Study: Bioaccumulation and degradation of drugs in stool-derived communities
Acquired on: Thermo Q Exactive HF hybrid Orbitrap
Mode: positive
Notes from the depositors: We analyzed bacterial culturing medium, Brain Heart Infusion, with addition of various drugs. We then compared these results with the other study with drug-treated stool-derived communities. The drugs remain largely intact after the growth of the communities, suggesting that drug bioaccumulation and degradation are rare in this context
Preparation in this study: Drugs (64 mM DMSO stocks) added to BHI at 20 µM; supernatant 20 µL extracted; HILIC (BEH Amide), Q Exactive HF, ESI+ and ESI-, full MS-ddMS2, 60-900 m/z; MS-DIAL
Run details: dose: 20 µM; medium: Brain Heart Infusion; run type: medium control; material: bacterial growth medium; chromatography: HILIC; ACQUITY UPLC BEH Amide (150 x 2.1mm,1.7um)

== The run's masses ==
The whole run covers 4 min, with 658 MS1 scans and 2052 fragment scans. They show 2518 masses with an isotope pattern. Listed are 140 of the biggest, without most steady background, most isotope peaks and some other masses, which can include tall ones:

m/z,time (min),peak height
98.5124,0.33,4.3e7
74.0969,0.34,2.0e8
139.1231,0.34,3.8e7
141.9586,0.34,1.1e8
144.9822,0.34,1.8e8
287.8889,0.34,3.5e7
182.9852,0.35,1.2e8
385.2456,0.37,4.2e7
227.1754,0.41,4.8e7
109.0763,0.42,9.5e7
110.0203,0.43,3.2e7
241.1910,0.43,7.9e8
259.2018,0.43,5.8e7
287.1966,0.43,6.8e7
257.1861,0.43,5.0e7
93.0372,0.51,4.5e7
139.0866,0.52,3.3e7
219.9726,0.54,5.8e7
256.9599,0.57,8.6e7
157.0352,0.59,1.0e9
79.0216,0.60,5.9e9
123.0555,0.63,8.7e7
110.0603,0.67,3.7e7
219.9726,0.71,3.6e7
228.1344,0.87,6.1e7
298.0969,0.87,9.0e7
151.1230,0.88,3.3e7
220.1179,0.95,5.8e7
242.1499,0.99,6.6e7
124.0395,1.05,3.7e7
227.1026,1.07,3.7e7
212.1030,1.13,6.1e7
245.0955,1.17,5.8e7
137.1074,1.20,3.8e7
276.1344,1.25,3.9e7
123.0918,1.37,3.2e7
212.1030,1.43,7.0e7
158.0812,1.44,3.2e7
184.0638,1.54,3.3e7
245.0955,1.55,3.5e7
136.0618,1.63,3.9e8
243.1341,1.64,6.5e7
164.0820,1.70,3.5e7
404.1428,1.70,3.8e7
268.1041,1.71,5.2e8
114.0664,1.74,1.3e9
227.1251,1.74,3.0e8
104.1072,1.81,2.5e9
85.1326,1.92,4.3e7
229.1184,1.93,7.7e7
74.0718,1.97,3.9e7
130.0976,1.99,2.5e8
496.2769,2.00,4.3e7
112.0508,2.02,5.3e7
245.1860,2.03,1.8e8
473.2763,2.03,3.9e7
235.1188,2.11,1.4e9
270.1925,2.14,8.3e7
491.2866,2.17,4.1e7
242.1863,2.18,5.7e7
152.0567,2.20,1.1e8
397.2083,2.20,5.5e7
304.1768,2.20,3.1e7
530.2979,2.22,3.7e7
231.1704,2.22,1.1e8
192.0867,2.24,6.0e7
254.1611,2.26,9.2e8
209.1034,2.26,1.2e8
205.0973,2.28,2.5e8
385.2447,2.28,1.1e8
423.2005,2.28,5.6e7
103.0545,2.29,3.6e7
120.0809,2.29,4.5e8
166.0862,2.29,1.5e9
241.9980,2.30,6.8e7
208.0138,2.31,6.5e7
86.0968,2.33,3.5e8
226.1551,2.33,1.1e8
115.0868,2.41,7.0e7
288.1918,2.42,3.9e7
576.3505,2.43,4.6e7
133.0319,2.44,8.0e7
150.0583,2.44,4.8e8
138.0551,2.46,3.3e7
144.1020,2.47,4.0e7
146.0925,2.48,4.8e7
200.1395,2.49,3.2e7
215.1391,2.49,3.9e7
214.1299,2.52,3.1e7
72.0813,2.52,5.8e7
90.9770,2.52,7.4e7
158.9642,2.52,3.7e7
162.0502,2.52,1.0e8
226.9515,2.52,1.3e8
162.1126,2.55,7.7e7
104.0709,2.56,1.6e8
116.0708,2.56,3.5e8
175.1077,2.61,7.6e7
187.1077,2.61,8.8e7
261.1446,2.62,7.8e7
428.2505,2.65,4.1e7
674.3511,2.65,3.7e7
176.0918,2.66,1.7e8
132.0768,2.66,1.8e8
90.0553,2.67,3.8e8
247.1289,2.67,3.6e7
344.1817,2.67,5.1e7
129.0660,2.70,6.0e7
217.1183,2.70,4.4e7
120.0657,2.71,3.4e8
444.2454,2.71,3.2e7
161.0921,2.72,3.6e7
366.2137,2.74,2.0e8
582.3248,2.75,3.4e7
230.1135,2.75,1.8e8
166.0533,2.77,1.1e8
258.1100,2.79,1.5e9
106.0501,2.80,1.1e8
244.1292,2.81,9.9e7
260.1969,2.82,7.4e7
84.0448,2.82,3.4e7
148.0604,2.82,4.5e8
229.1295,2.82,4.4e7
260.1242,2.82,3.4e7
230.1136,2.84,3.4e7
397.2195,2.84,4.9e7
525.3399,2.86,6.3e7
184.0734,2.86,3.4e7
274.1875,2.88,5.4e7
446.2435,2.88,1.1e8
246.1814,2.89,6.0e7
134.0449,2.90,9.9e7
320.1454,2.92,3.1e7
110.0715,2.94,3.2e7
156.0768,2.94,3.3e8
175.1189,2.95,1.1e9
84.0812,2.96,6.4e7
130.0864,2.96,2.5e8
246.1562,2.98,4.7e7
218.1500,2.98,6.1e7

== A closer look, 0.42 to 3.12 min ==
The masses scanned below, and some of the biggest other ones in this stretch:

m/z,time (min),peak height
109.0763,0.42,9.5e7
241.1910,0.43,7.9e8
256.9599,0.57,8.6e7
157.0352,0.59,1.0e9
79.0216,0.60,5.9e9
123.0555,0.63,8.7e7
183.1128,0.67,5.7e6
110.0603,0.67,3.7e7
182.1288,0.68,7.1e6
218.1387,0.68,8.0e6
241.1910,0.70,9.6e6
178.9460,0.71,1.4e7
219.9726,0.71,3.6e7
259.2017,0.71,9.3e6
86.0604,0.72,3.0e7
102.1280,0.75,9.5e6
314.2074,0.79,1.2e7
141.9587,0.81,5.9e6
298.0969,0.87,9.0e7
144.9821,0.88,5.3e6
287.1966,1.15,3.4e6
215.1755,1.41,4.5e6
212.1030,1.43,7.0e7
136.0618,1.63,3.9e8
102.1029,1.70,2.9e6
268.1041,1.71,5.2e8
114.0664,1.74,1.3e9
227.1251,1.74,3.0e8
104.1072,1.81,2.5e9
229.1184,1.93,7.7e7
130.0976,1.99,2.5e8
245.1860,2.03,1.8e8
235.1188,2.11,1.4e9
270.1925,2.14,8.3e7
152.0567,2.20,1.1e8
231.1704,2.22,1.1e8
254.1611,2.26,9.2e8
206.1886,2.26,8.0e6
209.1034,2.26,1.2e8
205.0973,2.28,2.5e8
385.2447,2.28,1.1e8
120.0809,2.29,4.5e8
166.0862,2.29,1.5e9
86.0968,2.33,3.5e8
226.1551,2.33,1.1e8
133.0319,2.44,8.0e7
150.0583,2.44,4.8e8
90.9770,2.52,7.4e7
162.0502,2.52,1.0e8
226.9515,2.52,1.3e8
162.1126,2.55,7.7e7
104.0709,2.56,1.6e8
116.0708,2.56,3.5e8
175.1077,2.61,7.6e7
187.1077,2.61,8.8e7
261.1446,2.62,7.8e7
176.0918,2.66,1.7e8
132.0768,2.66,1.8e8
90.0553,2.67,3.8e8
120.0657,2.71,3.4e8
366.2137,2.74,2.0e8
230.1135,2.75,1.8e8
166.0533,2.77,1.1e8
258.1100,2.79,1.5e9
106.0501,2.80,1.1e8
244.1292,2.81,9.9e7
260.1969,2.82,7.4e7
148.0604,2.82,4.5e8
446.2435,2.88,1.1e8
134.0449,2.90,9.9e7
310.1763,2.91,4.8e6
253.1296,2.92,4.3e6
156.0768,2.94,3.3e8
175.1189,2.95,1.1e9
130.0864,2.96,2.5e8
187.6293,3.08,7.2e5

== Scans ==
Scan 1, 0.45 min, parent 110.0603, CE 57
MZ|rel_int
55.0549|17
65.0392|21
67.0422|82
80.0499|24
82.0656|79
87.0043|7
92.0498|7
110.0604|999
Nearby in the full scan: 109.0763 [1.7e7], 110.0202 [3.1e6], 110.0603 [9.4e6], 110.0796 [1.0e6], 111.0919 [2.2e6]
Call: Composition C6H8NO+; not identified further. (p = 1.00). Class: Pyridines and derivatives. May be an in-source fragment.
Fragment ions: m/z 55.0549 C4H7+ (loss of C2HNO) | m/z 65.0392 C5H5+ (loss of CH3NO) | m/z 80.0499 C5H6N+ (loss of CH2O) | m/z 82.0656 C5H8N+ (loss of CO) | m/z 92.0498 C6H6N+ (loss of H2O) | m/z 110.0604 C6H8NO+ (precursor)

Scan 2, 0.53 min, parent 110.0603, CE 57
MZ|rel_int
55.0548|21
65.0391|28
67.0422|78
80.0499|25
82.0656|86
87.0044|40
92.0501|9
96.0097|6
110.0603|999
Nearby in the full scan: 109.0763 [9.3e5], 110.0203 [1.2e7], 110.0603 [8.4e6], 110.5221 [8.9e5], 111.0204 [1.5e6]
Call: Ion formula probably C6H8NO+. May be an in-source fragment. (p = 0.89) The spectrum may be mixed.
Fragment ions: m/z 55.0548 C4H7+ (loss of C2HNO) | m/z 65.0391 C5H5+ (loss of CH3NO) | m/z 80.0499 C5H6N+ (loss of CH2O) | m/z 82.0656 C5H8N+ (loss of CO) | m/z 92.0501 C6H6N+ (loss of H2O) | m/z 110.0603 C6H8NO+ (precursor)

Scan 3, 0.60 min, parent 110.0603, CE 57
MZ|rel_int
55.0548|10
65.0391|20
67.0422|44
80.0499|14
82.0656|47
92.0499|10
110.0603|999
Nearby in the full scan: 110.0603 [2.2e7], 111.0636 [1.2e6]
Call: C6H8NO+; most likely C6H7NO as [M+H]+. No structure assigned. (p = 0.97). Class: Pyridines and derivatives.
Fragment ions: m/z 55.0548 C4H7+ (loss of C2HNO) | m/z 65.0391 C5H5+ (loss of CH3NO) | m/z 80.0499 C5H6N+ (loss of CH2O) | m/z 82.0656 C5H8N+ (loss of CO) | m/z 92.0499 C6H6N+ (loss of H2O) | m/z 110.0603 C6H8NO+ (precursor)
Ranked candidates for C6H7NO [M+H]+: 3-Hydroxy-2-methylpyridine, Cc1ncccc1O (0.28) | 6-Methyl-3-hydroxypyridine, Cc1ccc(O)cn1 (0.04) | not listed (0.68)

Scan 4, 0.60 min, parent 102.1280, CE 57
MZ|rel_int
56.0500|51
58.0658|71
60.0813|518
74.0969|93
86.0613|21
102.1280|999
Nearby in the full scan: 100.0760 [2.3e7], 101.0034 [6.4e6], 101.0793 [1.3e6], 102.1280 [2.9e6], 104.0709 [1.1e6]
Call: Composition C6H16N+; not identified further. (p = 1.00).
Fragment ions: m/z 58.0658 C3H8N+ (loss of C3H8) | m/z 60.0813 C3H10N+ (loss of C3H6) | m/z 74.0969 C4H12N+ (loss of C2H4) | m/z 102.1280 C6H16N+ (precursor)

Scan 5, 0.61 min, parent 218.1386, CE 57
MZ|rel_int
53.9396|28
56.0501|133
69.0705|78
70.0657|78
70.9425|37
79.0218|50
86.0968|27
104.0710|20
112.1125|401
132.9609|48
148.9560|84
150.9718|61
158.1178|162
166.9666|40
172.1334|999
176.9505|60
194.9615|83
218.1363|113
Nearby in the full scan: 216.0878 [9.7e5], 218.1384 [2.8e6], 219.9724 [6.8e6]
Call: Composition C10H20NO4+; not identified further. (p = 1.00).
Fragment ions: m/z 56.0501 C3H6N+ | m/z 69.0705 C5H9+ | m/z 70.0657 C4H8N+ | m/z 112.1125 C7H14N+ | m/z 158.1178 C8H16NO2+ (loss of C2H4O2) | m/z 172.1334 C9H18NO2+ (loss of CH2O2)

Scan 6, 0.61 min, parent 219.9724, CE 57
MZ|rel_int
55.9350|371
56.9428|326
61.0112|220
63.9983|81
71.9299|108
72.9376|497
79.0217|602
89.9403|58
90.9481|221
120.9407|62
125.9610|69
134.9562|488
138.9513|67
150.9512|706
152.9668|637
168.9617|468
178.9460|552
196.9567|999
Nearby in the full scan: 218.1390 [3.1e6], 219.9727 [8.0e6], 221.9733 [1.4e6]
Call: Likely inorganic or metal-containing ion. (p = 0.80)

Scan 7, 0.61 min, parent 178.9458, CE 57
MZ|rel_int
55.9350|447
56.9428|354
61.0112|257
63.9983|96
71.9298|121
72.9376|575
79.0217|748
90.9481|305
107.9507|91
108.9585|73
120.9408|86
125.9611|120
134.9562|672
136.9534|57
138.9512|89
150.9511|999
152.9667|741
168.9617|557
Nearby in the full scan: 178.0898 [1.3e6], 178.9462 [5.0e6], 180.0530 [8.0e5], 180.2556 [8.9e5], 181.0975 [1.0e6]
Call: Likely inorganic or metal-containing ion. (p = 0.80)

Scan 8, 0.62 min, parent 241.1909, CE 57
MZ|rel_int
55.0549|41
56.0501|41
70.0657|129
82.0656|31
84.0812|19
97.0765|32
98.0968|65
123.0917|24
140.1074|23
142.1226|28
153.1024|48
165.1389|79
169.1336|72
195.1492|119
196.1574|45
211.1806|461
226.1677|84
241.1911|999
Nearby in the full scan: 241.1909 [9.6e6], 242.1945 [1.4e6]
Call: C13H25N2O2+; most likely C13H24N2O2 as [M+H]+. No structure assigned. (p = 0.79).
Fragment ions: m/z 55.0549 C4H7+ | m/z 56.0501 C3H6N+ | m/z 70.0657 C4H8N+ | m/z 82.0656 C5H8N+ | m/z 84.0812 C5H10N+ | m/z 97.0765 C5H9N2+ | m/z 98.0968 C6H12N+ | m/z 123.0917 C7H11N2+ | m/z 140.1074 C8H14NO+ | m/z 142.1226 C8H16NO+ (loss of C5H9NO) | m/z 153.1024 C8H13N2O+ (loss of C5H12O) | m/z 165.1389 C10H17N2+ (loss of C3H8O2) | m/z 169.1336 C9H17N2O+ (loss of C4H8O) | m/z 195.1492 C11H19N2O+ (loss of C2H6O) | m/z 211.1806 C12H23N2O+ (loss of CH2O) | m/z 241.1911 C13H25N2O2+ (precursor)

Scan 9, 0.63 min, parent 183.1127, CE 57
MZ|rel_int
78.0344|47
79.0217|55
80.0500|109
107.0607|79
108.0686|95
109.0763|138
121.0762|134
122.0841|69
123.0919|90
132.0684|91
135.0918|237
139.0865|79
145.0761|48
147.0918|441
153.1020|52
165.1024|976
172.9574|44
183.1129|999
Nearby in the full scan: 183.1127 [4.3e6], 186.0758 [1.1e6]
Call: C9H15N2O2+; most likely C9H14N2O2 as [M+H]+. No structure assigned. (p = 0.97).
Fragment ions: m/z 78.0344 C5H4N+ | m/z 80.0500 C5H6N+ | m/z 107.0607 C6H7N2+ (loss of C3H8O2) | m/z 109.0763 C6H9N2+ (loss of C3H6O2) | m/z 121.0762 C7H9N2+ (loss of C2H6O2) | m/z 123.0919 C7H11N2+ (loss of C2H4O2) | m/z 135.0918 C8H11N2+ (loss of CH4O2) | m/z 139.0865 C7H11N2O+ (loss of C2H4O) | m/z 147.0918 C9H11N2+ (loss of 2 H2O) | m/z 153.1020 C8H13N2O+ (loss of CH2O) | m/z 165.1024 C9H13N2O+ (loss of H2O) | m/z 183.1129 C9H15N2O2+ (precursor)

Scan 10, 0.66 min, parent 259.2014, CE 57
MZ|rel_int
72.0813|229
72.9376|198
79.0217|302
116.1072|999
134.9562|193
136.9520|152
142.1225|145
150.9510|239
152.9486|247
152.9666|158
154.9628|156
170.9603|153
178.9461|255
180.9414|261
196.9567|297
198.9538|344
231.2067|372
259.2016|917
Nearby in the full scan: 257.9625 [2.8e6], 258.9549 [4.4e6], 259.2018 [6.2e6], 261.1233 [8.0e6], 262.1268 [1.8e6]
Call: C13H27N2O3+; most likely C13H26N2O3 as [M+H]+. No structure assigned. Some main peaks are unassigned, so the spectrum may be mixed.

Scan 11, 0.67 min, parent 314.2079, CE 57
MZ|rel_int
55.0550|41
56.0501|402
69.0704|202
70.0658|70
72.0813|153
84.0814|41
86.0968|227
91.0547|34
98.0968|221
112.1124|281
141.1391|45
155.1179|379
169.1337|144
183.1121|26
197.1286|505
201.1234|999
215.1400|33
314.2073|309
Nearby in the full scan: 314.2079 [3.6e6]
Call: C15H28N3O4+; most likely C15H27N3O4 as [M+H]+. No structure assigned. (p = 0.79).
Fragment ions: m/z 55.0550 C4H7+ | m/z 56.0501 C3H6N+ | m/z 69.0704 C5H9+ | m/z 70.0658 C4H8N+ | m/z 72.0813 C4H10N+ | m/z 84.0814 C5H10N+ | m/z 86.0968 C5H12N+ | m/z 98.0968 C6H12N+ | m/z 112.1124 C7H14N+ | m/z 141.1391 C8H17N2+ | m/z 155.1179 C8H15N2O+ | m/z 169.1337 C9H17N2O+ | m/z 197.1286 C10H17N2O2+ | m/z 201.1234 C9H17N2O3+ | m/z 314.2073 C15H28N3O4+ (precursor)

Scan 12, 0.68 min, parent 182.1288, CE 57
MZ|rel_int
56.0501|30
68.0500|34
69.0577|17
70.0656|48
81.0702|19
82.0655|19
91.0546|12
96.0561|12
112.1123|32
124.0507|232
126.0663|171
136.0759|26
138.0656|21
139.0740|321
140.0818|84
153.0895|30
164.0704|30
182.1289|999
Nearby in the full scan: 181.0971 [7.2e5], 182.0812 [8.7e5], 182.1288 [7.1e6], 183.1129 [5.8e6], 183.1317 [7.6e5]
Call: C9H16N3O+; most likely C9H15N3O as [M+H]+. No structure assigned. (p = 0.88).
Fragment ions: m/z 56.0501 C3H6N+ | m/z 68.0500 C4H6N+ | m/z 70.0656 C4H8N+ | m/z 81.0702 C6H9+ | m/z 82.0655 C5H8N+ | m/z 112.1123 C7H14N+ (loss of C2H2N2O) | m/z 124.0507 C5H6N3O+ (loss of C4H10) | m/z 126.0663 C5H8N3O+ (loss of C4H8) | m/z 136.0759 C8H10NO+ (loss of CH6N2) | m/z 139.0740 C6H9N3O+• | m/z 140.0818 C6H10N3O+ (loss of C3H6) | m/z 182.1289 C9H16N3O+ (precursor)

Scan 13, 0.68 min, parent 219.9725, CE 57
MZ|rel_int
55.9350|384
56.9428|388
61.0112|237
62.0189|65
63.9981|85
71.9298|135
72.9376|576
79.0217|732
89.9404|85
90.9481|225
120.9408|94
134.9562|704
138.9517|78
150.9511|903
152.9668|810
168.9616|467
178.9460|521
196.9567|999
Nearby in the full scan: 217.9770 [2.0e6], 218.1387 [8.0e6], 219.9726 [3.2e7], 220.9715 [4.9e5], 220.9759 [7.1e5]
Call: Likely inorganic or metal-containing ion. (p = 0.80)

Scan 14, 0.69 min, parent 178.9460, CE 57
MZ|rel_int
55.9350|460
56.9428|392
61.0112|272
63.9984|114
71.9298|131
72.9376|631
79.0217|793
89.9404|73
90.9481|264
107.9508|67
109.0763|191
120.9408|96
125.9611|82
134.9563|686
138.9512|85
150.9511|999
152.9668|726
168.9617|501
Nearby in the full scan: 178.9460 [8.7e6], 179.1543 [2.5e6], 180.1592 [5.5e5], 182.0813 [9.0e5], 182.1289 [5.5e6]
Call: Likely inorganic or metal-containing ion. (p = 0.80)

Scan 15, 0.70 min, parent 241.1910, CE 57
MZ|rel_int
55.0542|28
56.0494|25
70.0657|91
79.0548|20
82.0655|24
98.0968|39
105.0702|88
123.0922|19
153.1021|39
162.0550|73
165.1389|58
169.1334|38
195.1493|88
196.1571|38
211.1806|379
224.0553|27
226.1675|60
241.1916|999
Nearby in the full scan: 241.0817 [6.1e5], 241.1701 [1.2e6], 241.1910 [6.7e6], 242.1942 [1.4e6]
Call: C13H25N2O2+; most likely C13H24N2O2 as [M+H]+. No structure assigned. (p = 0.78).
Fragment ions: m/z 55.0542 C4H7+ | m/z 56.0494 C3H6N+ | m/z 70.0657 C4H8N+ | m/z 79.0548 C6H7+ | m/z 82.0655 C5H8N+ | m/z 98.0968 C6H12N+ | m/z 105.0702 C8H9+ | m/z 123.0922 C7H11N2+ | m/z 153.1021 C8H13N2O+ (loss of C5H12O) | m/z 165.1389 C10H17N2+ (loss of C3H8O2) | m/z 169.1334 C9H17N2O+ (loss of C4H8O) | m/z 195.1493 C11H19N2O+ (loss of C2H6O) | m/z 211.1806 C12H23N2O+ (loss of CH2O) | m/z 241.1916 C13H25N2O2+ (precursor)

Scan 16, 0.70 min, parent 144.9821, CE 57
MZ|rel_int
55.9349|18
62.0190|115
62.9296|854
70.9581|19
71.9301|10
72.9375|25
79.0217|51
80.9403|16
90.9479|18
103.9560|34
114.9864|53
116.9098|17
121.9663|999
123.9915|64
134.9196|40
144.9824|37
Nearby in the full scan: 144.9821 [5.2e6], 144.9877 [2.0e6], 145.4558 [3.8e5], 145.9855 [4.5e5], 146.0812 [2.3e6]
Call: Likely inorganic or metal-containing ion. (p = 0.80)

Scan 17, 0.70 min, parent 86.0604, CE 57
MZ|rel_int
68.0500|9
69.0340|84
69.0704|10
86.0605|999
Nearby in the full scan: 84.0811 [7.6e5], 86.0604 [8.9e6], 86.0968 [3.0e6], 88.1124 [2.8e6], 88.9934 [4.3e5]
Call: [M+H]+ of C4H7NO; a weak lead is 2-Pyrrolidinone, OC1=NCCC1 or something close to it. (p = 0.66).
Fragment ions: m/z 68.0500 C4H6N+ (loss of H2O) | m/z 69.0340 C4H5O+ (loss of NH3) | m/z 86.0605 C4H8NO+ (precursor)
Ranked candidates: 2-Pyrrolidinone, OC1=NCCC1 as [M+H]+ (0.22) | gamma-Aminobutyric acid, NCCCC(=O)O as [M+H-H2O]+ (0.05) | not listed (0.73)

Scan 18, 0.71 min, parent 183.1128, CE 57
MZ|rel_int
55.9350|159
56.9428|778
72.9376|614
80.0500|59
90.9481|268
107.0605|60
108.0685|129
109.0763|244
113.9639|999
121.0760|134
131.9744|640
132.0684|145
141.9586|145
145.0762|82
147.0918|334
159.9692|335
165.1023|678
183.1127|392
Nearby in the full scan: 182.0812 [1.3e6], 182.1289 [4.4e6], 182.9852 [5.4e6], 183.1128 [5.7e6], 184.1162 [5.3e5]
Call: Composition C9H15N2O2+; not identified further. This scan alone may not settle the call. Some main peaks are unassigned, so the spectrum may be mixed. The spectrum may be mixed.

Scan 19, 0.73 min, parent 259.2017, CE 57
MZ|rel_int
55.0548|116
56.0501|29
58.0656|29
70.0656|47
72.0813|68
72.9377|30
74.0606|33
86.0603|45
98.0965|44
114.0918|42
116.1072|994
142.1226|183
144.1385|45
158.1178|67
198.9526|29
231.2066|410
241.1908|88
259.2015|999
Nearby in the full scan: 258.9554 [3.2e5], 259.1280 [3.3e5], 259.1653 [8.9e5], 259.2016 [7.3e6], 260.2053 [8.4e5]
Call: C13H27N2O3+; most likely C13H26N2O3 as [M+H]+. No structure assigned. (p = 0.89).
Fragment ions: m/z 55.0548 C4H7+ | m/z 70.0656 C4H8N+ | m/z 72.0813 C4H10N+ | m/z 86.0603 C4H8NO+ | m/z 98.0965 C6H12N+ | m/z 114.0918 C6H12NO+ | m/z 116.1072 C6H14NO+ | m/z 142.1226 C8H16NO+ | m/z 144.1385 C8H18NO+ | m/z 158.1178 C8H16NO2+ | m/z 231.2066 C12H27N2O2+ (loss of CO) | m/z 241.1908 C13H25N2O2+ (loss of H2O) | m/z 259.2015 C13H27N2O3+ (precursor)

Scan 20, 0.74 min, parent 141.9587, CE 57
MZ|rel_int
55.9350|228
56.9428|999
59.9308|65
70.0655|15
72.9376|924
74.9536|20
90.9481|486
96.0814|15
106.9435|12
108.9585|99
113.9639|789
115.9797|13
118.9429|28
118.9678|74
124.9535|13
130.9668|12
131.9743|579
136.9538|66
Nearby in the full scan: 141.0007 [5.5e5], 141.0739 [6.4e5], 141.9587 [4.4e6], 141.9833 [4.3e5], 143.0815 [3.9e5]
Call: Likely inorganic or metal-containing ion. (p = 0.80)

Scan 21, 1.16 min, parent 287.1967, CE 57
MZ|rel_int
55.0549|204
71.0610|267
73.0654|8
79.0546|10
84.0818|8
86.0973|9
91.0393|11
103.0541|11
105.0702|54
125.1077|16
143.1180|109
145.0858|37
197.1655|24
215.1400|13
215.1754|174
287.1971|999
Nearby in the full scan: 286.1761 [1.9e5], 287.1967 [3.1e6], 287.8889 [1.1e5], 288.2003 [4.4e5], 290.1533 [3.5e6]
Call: Ion formula probably C14H27N2O4+. (p = 0.80).
Fragment ions: m/z 55.0549 C4H7+ | m/z 71.0610 C3H7N2+ | m/z 91.0393 C3H7O3+ | m/z 103.0541 C8H7+ | m/z 105.0702 C8H9+ | m/z 125.1077 C7H13N2+ | m/z 143.1180 C7H15N2O+ | m/z 145.0858 C7H13O3+ | m/z 197.1655 C11H21N2O+ (loss of C3H6O3) | m/z 215.1400 C10H19N2O3+ (loss of C4H8O) | m/z 215.1754 C11H23N2O2+ (loss of C3H4O2) | m/z 287.1971 C14H27N2O4+ (precursor)

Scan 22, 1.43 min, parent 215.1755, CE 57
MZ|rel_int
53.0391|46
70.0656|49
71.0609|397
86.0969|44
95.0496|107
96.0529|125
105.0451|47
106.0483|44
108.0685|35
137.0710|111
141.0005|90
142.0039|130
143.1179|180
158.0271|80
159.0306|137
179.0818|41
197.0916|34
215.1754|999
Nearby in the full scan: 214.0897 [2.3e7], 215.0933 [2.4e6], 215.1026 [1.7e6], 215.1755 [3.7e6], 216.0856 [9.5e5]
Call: Ion formula probably C11H23N2O2+. (p = 0.69) The spectrum may be mixed.
Fragment ions: m/z 53.0391 C4H5+ | m/z 70.0656 C4H8N+ | m/z 71.0609 C3H7N2+ | m/z 86.0969 C5H12N+ | m/z 95.0496 C6H7O+ | m/z 143.1179 C7H15N2O+ (loss of C4H8O) | m/z 215.1754 C11H23N2O2+ (precursor)

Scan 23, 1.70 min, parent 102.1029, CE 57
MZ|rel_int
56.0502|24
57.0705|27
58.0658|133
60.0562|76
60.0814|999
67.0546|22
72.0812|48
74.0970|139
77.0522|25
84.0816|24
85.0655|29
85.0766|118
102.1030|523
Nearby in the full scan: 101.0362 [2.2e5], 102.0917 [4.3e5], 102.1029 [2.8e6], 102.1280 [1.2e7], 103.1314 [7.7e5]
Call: C4H12N3+; most likely C4H11N3 as [M+H]+. No structure assigned. (p = 0.95).
Fragment ions: m/z 58.0658 C3H8N+ (loss of CH4N2) | m/z 60.0814 C3H10N+ (loss of CH2N2) | m/z 85.0766 C4H9N2+ (loss of NH3) | m/z 102.1030 C4H12N3+ (precursor)
Ranked candidates for C4H11N3 [M+H]+: 2-propylguanidine, CCCN=C(N)N (0.52) | not listed (0.48)

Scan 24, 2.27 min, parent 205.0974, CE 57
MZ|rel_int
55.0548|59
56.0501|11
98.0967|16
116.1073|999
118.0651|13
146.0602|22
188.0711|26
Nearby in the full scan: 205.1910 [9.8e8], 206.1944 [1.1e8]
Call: Ion formula probably C11H13N2O2+. Some main peaks are unassigned, so the spectrum may be mixed. The spectrum may be mixed.

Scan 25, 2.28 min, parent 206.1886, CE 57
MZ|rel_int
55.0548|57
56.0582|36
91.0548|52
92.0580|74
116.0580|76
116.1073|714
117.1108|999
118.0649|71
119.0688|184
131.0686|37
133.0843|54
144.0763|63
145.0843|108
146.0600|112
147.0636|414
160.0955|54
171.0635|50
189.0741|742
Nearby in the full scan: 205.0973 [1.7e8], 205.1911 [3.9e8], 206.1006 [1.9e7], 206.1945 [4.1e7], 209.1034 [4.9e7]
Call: Fragments with one fitting formula: 55.0548 C4H7+. The spectrum may be mixed.

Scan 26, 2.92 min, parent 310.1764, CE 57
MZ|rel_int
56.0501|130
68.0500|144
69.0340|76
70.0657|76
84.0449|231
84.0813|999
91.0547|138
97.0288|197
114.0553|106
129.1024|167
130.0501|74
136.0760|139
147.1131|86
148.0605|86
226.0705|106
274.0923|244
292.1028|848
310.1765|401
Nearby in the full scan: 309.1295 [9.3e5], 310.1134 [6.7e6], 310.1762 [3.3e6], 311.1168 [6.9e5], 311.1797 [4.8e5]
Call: C15H24N3O4+; most likely C15H23N3O4 as [M+H]+. No structure assigned. (p = 0.87) The spectrum may be mixed.
Fragment ions: m/z 56.0501 C3H6N+ | m/z 68.0500 C4H6N+ | m/z 69.0340 C4H5O+ | m/z 70.0657 C4H8N+ | m/z 84.0449 C4H6NO+ | m/z 84.0813 C5H10N+ | m/z 91.0547 C7H7+ | m/z 97.0288 C5H5O2+ | m/z 114.0553 C5H8NO2+ | m/z 129.1024 C6H13N2O+ | m/z 130.0501 C5H8NO3+ | m/z 136.0760 C8H10NO+ | m/z 147.1131 C6H15N2O2+ | m/z 148.0605 C5H10NO4+ | m/z 310.1765 C15H24N3O4+ (precursor)
Ranked candidates for C15H23N3O4 [M+H]+: H-Lys-Tyr-OH, NCCCCC(N)C(=O)NC(Cc1ccc(O)cc1)C(=O)O (0.35) | tyrosyllysine, NCCCCC(NC(=O)C(N)Cc1ccc(O)cc1)C(=O)O (0.07) | not listed (0.58)

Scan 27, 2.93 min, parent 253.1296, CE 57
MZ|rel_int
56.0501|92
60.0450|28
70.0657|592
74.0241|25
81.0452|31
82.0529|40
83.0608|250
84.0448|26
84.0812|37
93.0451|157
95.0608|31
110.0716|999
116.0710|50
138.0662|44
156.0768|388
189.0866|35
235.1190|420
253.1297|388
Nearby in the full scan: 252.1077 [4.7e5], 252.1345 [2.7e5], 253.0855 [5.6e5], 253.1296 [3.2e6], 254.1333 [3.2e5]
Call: Composition C11H17N4O3+; not identified further. (p = 1.00).
Fragment ions: m/z 56.0501 C3H6N+ | m/z 70.0657 C4H8N+ | m/z 83.0608 C4H7N2+ | m/z 93.0451 C5H5N2+ | m/z 110.0716 C5H8N3+ | m/z 116.0710 C5H10NO2+ | m/z 138.0662 C6H8N3O+ | m/z 156.0768 C6H10N3O2+ (loss of C5H7NO) | m/z 235.1190 C11H15N4O2+ (loss of H2O) | m/z 253.1297 C11H17N4O3+ (precursor)

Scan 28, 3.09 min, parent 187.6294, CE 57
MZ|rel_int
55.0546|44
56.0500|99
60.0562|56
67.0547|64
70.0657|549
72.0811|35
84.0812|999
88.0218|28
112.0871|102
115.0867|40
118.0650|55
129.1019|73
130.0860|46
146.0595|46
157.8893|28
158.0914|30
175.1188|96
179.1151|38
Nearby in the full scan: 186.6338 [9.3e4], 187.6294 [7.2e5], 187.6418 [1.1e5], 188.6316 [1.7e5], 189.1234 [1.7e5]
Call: No annotation.

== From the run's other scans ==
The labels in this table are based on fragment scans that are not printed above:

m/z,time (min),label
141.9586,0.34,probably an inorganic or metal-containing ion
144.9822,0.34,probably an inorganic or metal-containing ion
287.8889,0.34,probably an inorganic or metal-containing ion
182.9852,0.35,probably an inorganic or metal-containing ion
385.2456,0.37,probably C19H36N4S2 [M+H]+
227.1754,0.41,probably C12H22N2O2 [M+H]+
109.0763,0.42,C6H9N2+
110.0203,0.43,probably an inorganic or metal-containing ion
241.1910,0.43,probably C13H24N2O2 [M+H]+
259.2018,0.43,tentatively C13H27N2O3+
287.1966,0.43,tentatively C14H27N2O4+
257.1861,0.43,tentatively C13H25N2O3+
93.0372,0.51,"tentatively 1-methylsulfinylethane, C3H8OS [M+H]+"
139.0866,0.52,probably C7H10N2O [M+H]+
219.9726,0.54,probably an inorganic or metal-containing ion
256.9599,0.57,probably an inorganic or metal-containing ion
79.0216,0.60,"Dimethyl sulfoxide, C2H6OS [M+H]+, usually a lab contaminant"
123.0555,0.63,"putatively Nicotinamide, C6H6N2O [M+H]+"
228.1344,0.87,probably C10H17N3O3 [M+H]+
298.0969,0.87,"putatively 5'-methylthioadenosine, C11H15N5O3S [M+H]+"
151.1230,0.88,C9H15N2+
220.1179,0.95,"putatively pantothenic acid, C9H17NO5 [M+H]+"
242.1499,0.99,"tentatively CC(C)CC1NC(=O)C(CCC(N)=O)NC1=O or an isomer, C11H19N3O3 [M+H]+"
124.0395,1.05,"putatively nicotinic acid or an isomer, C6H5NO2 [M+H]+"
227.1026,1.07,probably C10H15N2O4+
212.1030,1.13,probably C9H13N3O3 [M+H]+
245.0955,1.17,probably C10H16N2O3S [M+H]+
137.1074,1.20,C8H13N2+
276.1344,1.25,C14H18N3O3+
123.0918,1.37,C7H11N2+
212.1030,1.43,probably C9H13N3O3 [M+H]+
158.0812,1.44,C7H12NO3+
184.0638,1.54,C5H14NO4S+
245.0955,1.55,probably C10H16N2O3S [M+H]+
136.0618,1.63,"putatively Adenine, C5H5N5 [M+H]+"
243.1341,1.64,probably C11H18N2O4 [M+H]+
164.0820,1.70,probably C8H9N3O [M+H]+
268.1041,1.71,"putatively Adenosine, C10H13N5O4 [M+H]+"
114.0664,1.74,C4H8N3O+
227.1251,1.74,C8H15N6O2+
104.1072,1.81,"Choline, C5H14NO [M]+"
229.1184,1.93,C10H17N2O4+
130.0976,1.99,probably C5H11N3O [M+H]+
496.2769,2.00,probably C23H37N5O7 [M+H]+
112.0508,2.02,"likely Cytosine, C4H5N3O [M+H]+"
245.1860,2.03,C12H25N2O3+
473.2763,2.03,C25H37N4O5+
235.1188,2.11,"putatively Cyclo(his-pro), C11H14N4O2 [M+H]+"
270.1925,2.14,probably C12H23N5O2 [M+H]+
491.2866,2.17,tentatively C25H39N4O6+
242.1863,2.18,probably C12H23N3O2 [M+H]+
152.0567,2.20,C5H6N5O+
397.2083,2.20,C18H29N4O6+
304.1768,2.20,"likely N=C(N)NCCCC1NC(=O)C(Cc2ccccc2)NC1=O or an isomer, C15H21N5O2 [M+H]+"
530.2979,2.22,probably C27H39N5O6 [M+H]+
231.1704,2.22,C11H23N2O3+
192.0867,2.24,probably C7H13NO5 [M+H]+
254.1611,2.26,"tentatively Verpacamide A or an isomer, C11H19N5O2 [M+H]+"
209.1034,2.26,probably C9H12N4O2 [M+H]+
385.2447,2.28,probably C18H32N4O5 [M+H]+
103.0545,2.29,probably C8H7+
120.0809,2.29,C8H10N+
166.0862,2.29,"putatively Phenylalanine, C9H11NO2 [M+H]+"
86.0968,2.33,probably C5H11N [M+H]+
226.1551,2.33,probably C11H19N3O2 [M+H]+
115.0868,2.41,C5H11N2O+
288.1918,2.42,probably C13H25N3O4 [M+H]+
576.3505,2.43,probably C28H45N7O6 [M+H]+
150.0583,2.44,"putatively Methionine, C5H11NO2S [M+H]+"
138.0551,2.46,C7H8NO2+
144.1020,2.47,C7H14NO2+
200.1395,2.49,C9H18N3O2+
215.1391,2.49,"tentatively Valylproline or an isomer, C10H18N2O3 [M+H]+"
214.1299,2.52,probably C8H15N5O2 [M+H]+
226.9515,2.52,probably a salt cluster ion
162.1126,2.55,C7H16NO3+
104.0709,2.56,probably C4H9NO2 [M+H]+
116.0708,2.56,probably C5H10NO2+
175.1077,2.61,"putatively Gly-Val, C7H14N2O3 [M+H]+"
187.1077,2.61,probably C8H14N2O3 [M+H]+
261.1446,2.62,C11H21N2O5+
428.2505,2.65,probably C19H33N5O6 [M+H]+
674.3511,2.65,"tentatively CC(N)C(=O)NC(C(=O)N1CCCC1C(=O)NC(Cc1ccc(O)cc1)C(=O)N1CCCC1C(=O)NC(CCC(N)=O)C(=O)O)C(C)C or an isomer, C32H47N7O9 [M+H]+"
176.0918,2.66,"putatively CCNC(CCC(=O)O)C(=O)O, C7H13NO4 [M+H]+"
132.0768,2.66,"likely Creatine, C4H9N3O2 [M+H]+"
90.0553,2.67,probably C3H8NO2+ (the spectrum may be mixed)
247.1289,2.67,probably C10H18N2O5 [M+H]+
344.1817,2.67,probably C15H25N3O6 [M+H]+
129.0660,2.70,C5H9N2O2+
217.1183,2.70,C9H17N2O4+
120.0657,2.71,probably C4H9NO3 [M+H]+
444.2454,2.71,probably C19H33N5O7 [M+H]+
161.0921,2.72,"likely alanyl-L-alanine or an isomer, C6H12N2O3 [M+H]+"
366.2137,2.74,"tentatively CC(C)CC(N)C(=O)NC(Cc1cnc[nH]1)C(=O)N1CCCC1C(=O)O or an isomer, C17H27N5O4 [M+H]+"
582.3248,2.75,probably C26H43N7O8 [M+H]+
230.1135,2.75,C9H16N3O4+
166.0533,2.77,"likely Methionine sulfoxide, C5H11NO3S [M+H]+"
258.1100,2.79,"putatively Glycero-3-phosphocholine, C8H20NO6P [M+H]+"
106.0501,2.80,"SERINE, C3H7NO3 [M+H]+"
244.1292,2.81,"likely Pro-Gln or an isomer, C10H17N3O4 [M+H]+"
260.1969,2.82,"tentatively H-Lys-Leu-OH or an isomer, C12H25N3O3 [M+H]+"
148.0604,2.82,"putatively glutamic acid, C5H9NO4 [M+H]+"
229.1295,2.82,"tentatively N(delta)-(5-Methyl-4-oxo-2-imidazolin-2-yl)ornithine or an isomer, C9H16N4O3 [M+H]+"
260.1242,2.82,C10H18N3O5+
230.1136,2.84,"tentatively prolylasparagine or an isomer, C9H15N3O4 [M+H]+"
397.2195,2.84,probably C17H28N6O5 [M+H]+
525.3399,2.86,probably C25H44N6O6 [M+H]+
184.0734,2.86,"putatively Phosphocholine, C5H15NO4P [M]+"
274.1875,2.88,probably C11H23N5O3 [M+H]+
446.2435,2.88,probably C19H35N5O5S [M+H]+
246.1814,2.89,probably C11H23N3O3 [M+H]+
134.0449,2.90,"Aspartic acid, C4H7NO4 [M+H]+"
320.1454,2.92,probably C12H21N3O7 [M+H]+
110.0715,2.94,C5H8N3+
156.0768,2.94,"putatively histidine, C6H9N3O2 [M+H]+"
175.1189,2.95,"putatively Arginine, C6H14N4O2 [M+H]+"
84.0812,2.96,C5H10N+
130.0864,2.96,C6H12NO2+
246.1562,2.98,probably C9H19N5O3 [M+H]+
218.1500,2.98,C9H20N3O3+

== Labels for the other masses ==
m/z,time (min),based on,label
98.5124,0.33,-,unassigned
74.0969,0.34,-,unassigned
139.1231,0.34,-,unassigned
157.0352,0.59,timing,"probably [2M+H]+ of the molecule that gives 79.0216 (Dimethyl sulfoxide), usually a lab contaminant"
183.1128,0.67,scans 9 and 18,probably C9H14N2O2 [M+H]+
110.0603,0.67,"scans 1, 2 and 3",probably C6H7NO [M+H]+
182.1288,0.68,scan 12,probably C9H15N3O [M+H]+
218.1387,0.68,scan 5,C10H20NO4+
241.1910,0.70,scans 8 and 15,probably C13H24N2O2 [M+H]+
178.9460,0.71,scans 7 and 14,probably an inorganic or metal-containing ion
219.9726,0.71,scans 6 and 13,probably an inorganic or metal-containing ion
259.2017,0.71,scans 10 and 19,probably C13H26N2O3 [M+H]+ (the spectrum may be mixed)
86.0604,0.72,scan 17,"tentatively 2-Pyrrolidinone or an isomer, C4H7NO [M+H]+"
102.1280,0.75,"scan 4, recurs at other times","C6H16N+ (perhaps background, or a peak's tail)"
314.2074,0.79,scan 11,probably C15H27N3O4 [M+H]+
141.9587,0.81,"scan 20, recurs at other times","probably an inorganic or metal-containing ion (perhaps background, or a peak's tail)"
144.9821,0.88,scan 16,probably an inorganic or metal-containing ion
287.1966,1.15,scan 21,tentatively C14H27N2O4+
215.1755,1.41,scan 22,tentatively C11H23N2O2+ (the spectrum may be mixed)
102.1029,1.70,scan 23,probably C4H11N3 [M+H]+
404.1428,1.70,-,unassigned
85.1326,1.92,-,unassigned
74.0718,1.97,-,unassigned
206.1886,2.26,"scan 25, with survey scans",probably an isotope peak of 205.1911
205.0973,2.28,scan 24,tentatively C11H13N2O2+ (the spectrum may be mixed)
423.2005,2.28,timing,probably [M+K]+ of the molecule that gives 385.2447 (C18H32N4O5)
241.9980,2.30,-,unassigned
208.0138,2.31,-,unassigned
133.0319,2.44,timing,probably [M+H-NH3]+ of the molecule that gives 150.0583 (putatively Methionine)
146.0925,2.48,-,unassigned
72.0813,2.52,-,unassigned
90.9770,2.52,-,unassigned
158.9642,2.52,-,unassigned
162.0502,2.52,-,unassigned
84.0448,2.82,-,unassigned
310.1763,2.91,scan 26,probably C15H23N3O4 [M+H]+ (the spectrum may be mixed)
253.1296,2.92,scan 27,C11H17N4O3+
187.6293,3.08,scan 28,unassigned

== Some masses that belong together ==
- At 0.60 min, 2 masses probably come from one molecule, Dimethyl sulfoxide (C2H6OS), usually a lab contaminant: 79.0216 [M+H]+ and 157.0352 [2M+H]+.
- At 2.28 min, 2 masses probably come from one molecule, C18H32N4O5: 385.2447 [M+H]+ and 423.2005 [M+K]+.
- At 2.44 min, 2 masses probably come from one molecule, putatively Methionine (C5H11NO2S): 150.0583 [M+H]+ and 133.0319 [M+H-NH3]+.